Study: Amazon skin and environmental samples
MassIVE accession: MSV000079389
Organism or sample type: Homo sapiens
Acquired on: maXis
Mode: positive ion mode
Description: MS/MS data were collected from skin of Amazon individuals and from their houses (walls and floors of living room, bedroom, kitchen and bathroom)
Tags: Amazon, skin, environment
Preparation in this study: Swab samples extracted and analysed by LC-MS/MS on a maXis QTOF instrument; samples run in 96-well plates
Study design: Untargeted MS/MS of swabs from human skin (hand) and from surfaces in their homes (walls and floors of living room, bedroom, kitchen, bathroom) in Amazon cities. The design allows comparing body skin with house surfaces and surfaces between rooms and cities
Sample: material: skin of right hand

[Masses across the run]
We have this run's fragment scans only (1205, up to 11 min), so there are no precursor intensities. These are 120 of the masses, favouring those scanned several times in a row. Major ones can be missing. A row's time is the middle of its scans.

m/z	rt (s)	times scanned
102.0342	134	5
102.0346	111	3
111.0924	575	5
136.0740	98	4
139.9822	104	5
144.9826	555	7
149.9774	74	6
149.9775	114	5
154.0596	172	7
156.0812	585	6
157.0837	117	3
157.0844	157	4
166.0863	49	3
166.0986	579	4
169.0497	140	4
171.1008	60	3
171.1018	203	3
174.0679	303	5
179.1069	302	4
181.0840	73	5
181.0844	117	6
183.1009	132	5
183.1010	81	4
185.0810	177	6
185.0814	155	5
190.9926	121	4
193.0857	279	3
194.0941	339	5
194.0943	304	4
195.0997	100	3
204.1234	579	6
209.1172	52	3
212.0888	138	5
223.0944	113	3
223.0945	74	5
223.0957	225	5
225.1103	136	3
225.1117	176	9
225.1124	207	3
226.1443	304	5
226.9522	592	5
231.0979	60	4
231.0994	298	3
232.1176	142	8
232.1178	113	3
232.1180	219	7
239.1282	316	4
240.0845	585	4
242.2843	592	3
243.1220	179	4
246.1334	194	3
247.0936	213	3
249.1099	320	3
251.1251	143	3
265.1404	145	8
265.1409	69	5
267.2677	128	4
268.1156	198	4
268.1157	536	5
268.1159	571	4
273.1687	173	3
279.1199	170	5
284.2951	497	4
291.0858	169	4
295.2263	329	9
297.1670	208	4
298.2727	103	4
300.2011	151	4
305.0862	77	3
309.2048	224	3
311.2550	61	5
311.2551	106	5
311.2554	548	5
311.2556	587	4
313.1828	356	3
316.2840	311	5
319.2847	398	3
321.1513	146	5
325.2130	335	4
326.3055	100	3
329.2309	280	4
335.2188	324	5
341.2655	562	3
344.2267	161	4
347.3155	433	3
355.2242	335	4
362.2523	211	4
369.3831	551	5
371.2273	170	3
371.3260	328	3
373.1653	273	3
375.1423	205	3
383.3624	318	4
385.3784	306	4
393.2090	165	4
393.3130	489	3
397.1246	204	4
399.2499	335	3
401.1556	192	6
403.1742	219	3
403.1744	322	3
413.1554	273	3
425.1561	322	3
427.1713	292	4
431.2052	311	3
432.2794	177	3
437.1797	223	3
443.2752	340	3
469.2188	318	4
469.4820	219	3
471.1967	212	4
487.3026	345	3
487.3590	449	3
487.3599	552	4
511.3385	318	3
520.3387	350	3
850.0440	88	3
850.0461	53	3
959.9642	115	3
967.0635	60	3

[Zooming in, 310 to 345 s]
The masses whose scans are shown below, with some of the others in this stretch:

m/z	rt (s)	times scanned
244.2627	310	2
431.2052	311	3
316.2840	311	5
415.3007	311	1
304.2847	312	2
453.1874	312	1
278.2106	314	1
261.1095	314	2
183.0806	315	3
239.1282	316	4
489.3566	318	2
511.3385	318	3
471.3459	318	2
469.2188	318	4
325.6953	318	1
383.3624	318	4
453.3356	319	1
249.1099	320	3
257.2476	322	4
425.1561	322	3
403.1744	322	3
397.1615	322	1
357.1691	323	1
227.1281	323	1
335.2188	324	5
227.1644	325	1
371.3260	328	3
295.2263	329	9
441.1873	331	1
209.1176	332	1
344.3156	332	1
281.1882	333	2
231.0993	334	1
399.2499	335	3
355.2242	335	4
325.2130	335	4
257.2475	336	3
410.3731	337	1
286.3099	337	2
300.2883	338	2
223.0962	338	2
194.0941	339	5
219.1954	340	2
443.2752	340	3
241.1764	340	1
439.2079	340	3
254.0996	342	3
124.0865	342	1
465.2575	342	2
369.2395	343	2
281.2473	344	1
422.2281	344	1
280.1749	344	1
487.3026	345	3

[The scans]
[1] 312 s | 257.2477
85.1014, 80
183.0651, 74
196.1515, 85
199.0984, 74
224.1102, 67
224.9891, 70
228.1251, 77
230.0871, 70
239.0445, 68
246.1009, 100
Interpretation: Tentative composition C16H33O2+. Some main peaks are unassigned, so the spectrum may be mixed.

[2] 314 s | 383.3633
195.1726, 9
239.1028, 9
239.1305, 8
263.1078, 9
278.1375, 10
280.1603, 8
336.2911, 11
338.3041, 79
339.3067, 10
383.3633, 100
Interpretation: Tentative composition C23H47N2O2+. Estimated probability 0.50.
Peak formulas, by exact mass: 338.3041 C21H40NO2+ (C2H7N lost) | 383.3633 C23H47N2O2+ precursor
Chance of each structure for C23H46N2O2 [M+H]+: N-[3-(dimethylamino)propyl]-12-hydroxyoctadec-9-enamide, CCCCCCC(O)CC=CCCCCCCCC(=O)NCCCN(C)C 0.29 | other 0.71

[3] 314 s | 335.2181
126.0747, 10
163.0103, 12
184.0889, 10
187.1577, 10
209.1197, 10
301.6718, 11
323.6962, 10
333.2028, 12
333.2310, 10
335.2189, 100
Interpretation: Tentative composition C18H32NaO4+. A better scan would help confirm this.

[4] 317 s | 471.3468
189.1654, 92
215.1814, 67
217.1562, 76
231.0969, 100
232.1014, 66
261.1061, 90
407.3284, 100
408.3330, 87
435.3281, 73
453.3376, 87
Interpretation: Ion formula C30H47O4+; adduct and structure open. Some main peaks are unassigned, so the spectrum may be mixed.

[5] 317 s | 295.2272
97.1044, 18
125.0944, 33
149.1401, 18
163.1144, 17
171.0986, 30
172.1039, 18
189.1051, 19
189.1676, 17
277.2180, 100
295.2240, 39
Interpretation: Ion formula C18H31O3+; adduct and structure open. Some main peaks are unassigned, so the spectrum may be mixed.

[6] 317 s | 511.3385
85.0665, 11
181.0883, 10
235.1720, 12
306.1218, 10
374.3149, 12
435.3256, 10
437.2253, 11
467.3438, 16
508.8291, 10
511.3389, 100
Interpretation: Tentative composition C30H48NaO5+. This ion alone may not settle the call.

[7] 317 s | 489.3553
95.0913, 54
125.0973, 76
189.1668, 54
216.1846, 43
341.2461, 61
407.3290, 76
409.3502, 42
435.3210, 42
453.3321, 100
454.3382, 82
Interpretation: Tentative composition C30H49O5+. A better scan would help confirm this. Some main peaks are unassigned, so the spectrum may be mixed.

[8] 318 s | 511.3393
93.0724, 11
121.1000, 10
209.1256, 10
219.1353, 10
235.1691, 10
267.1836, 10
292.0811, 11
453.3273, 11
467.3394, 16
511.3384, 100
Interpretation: Tentative composition C30H48NaO5+. This ion alone may not settle the call.

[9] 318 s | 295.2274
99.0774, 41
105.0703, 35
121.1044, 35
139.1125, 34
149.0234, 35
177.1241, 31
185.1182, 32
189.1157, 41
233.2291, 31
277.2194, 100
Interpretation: Small ions: 139.1125 C9H15O+, 105.0703 C8H9+.

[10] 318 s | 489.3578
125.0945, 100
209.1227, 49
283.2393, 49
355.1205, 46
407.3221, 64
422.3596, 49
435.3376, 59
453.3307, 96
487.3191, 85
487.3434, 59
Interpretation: Tentative composition C30H49O5+. A better scan would help confirm this. Some main peaks are unassigned, so the spectrum may be mixed.

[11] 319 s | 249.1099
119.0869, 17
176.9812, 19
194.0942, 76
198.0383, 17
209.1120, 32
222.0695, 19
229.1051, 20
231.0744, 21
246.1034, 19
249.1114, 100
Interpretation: Tentative composition C12H18NaO4+. A better scan would help confirm this. Some main peaks are unassigned, so the spectrum may be mixed.

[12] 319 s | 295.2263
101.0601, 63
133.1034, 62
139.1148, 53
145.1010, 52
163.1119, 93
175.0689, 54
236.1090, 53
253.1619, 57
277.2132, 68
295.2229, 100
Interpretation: Small ions: 101.0601 C5H9O2+.

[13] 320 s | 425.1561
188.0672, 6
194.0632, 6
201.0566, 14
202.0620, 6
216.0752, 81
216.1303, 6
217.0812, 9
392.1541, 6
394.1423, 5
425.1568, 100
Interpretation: Ion C22H26NaO7+, likely [M+Na]+ of C22H26O7; structure open. Estimated probability 0.73.
Peak formulas, by exact mass: 216.0752 C11H13NaO3+• | 425.1568 C22H26NaO7+ precursor

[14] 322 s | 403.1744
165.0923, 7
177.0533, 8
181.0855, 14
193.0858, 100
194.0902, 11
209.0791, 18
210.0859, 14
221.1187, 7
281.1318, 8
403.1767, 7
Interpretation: Appears at about the same time as scan 13, and together they fit one molecule, C22H26O7, as [M+Na]+ there and [M+H]+ here. The ion is then C22H27O7+.
Peak formulas, by exact mass: 181.0855 C10H13O3+ | 193.0858 C11H13O3+ | 403.1767 C22H27O7+ precursor

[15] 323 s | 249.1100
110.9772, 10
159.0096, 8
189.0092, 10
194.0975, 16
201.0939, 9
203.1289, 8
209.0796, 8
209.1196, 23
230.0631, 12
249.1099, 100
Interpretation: Tentative composition C12H18NaO4+.

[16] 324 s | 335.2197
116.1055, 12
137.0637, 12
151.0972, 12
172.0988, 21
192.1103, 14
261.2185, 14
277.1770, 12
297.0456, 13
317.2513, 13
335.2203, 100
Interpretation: Tentative composition C18H32NaO4+. A better scan would help confirm this.

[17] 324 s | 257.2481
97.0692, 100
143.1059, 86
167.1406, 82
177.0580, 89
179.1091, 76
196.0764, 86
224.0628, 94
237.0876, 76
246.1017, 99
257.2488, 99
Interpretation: Tentative composition C16H33O2+. Some main peaks are unassigned, so the spectrum may be mixed.

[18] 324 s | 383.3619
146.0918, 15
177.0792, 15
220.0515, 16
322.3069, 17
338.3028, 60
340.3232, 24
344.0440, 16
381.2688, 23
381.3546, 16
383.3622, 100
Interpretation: Mass differences fit C2H7N to 338.3028. Small ions: 146.0918 C5H12N3O2+.

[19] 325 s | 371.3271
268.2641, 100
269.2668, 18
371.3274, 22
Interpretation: Tentative composition C21H43N2O3+. Estimated probability 0.77.
Peak formulas, by exact mass: 268.2641 C17H34NO+ | 371.3274 C21H43N2O3+ precursor

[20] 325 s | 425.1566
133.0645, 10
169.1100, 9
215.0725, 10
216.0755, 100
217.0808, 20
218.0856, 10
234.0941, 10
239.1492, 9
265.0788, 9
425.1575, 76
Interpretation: Tentative composition C22H26NaO7+. Estimated probability 0.79.
Peak formulas, by exact mass: 133.0645 C9H9O+ | 216.0755 C11H13NaO3+• | 425.1575 C22H26NaO7+ precursor
Chance of each structure for C22H26O7 [M+Na]+: C=CCc1cc(OC)c(OC(C)C(O)c2cc(OC)c3c(c2)OCO3)c(OC)c1 0.13 | other 0.87

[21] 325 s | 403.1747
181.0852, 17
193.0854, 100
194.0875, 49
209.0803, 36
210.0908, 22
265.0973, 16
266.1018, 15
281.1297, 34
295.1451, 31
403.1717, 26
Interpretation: Appears at about the same time as scan 13, and together they fit one molecule, C22H26O7, as [M+Na]+ there and [M+H]+ here. So this ion is probably C22H27O7+.

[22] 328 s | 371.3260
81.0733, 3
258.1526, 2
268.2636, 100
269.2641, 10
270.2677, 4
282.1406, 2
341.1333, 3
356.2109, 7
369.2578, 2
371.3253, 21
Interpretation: Tentative composition C21H43N2O3+. A better scan would help confirm this. Estimated probability 0.86.
Peak formulas, by exact mass: 268.2636 C17H34NO+ | 371.3253 C21H43N2O3+ precursor

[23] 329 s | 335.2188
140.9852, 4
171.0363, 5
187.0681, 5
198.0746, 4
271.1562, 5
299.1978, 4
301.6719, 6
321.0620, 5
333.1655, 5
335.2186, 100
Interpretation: Tentative composition C18H32NaO4+. A better scan would help confirm this.

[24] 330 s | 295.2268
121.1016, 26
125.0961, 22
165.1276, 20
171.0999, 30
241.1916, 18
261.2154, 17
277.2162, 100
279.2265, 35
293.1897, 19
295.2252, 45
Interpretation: Ion formula C18H31O3+; adduct and structure open.

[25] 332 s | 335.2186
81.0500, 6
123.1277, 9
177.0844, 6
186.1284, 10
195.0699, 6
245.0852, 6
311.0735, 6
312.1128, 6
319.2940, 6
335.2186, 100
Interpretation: Tentative composition C18H32NaO4+. A better scan would help confirm this.

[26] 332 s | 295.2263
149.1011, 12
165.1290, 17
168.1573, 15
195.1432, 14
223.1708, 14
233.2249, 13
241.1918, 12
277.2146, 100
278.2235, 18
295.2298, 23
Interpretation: Ion formula C18H31O3+; adduct and structure open.

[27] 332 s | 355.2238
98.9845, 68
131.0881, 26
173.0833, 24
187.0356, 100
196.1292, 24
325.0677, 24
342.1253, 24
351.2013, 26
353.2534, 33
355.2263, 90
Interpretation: Unassigned.

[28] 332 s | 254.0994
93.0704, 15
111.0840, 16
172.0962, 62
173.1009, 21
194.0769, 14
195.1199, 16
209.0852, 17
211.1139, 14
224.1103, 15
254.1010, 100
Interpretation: Mass differences fit C2H4O2 to 194.0769. Small ions: 93.0704 C7H9+.

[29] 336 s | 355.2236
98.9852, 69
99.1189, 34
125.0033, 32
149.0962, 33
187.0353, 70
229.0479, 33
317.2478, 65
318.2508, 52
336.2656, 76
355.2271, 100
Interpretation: Unknown.

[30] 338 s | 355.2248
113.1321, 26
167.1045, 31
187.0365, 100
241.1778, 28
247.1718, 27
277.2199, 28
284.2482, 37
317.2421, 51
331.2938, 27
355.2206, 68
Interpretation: Small ions: 113.1321 C8H17+.

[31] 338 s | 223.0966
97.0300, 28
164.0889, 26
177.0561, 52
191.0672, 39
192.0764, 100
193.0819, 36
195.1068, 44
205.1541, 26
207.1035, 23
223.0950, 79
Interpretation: Ion formula C12H15O4+; adduct and structure open. A better scan would help confirm this. Some main peaks are unassigned, so the spectrum may be mixed.

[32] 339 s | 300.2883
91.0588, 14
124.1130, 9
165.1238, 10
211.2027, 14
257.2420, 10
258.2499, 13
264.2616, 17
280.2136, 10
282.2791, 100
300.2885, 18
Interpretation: Tentative composition C18H38NO2+. A better scan would help confirm this. Estimated probability 0.86.
Peak formulas, by exact mass: 124.1130 C8H14N+ | 282.2791 C18H36NO+ (H2O lost) | 300.2885 C18H38NO2+ precursor

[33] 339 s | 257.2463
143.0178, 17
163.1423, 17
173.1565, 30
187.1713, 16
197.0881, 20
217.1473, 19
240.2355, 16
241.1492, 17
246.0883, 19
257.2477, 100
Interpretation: Tentative composition C16H33O2+. A better scan would help confirm this. Some main peaks are unassigned, so the spectrum may be mixed.

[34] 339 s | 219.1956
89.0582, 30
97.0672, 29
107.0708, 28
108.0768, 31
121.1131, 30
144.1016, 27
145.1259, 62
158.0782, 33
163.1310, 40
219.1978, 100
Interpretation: Small ions: 107.0708 C4H11O3+.

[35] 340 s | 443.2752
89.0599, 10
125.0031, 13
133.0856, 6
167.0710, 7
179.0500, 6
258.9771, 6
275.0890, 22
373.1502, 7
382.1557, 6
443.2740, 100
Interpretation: Small ions: 89.0599 C4H9O2+. Possible markers: 89.0599 (polyethylene glycol unit).

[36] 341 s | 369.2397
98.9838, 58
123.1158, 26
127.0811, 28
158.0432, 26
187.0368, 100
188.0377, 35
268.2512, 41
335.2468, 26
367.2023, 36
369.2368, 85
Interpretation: Unassigned.

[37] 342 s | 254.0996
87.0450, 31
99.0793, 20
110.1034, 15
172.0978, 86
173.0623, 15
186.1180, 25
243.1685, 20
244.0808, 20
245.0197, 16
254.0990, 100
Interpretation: Tentative composition C10H17NNaO5+.

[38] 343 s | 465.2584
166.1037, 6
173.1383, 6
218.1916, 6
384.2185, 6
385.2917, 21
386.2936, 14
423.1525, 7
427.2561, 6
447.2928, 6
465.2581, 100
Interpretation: Mass differences fit HPO3 to 385.2917.

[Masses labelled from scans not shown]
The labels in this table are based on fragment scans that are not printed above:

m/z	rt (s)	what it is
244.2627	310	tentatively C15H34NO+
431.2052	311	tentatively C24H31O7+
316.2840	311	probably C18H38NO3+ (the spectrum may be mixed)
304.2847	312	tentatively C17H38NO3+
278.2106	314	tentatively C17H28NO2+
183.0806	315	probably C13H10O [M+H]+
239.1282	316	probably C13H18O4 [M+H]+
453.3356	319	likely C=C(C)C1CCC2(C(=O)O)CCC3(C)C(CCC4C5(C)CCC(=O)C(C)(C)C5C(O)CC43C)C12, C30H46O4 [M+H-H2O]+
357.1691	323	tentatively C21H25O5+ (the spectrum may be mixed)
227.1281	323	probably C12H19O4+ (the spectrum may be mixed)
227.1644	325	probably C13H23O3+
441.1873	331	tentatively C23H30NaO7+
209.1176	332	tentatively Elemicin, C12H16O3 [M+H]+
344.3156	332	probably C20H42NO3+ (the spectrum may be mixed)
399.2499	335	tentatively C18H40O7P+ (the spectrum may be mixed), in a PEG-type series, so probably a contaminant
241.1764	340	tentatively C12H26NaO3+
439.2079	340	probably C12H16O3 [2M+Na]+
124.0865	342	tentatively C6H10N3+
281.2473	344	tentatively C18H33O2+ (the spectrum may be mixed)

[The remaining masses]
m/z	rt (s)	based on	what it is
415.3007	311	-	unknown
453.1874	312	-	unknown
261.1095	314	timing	probably [M+Na]+ of the molecule that gives 239.1282 (C13H18O4)
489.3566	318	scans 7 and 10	tentatively C30H49O5+ (the spectrum may be mixed)
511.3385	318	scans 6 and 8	tentatively C30H48NaO5+
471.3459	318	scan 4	probably C30H47O4+ (the spectrum may be mixed)
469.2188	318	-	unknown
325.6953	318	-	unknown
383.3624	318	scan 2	tentatively C23H47N2O2+
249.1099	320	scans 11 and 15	tentatively C12H18NaO4+ (the spectrum may be mixed)
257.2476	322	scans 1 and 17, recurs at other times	tentatively C16H33O2+ (the spectrum may be mixed) (perhaps background, or a peak's tail)
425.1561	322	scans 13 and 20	probably C22H26O7 [M+Na]+
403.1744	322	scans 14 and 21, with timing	probably [M+H]+ of the molecule that gives 425.1561 (C22H26O7)
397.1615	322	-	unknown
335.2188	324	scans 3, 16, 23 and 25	tentatively C18H32NaO4+
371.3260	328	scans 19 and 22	tentatively C21H43N2O3+
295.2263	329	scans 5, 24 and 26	probably C18H31O3+ (the spectrum may be mixed)
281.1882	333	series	likely a PEG-type polymer or detergent, in a series 44.026 Da apart in neutral mass
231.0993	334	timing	probably [M+Na]+ of the molecule that gives 209.1176 (tentatively Elemicin)
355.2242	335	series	likely a PEG-type polymer or detergent, in a series 44.026 Da apart in neutral mass
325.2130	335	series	likely a PEG-type polymer or detergent, in a series 44.026 Da apart in neutral mass
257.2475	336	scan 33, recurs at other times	tentatively C16H33O2+ (the spectrum may be mixed) (perhaps background, or a peak's tail)
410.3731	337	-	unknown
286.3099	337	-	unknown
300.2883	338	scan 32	tentatively C18H38NO2+
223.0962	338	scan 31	probably C12H15O4+ (the spectrum may be mixed)
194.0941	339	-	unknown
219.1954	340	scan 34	unknown
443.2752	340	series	likely a PEG-type polymer or detergent, in a series 44.026 Da apart in neutral mass
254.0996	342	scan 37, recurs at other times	tentatively C10H17NNaO5+ (perhaps background, or a peak's tail)
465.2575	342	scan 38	unknown
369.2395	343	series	likely a PEG-type polymer or detergent, in a series 44.026 Da apart in neutral mass
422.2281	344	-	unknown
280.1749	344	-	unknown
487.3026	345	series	likely a PEG-type polymer or detergent, in a series 44.026 Da apart in neutral mass

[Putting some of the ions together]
- At 316 s, 2 masses probably come from one molecule, C13H18O4: 239.1282 [M+H]+ and 261.1095 [M+Na]+.
- At 322 s, 2 masses probably come from one molecule, C22H26O7: 425.1561 [M+Na]+ and 403.1744 [M+H]+.
- At 332 s, 2 masses probably come from one molecule, tentatively Elemicin (C12H16O3): 209.1176 [M+H]+ and 231.0993 [M+Na]+.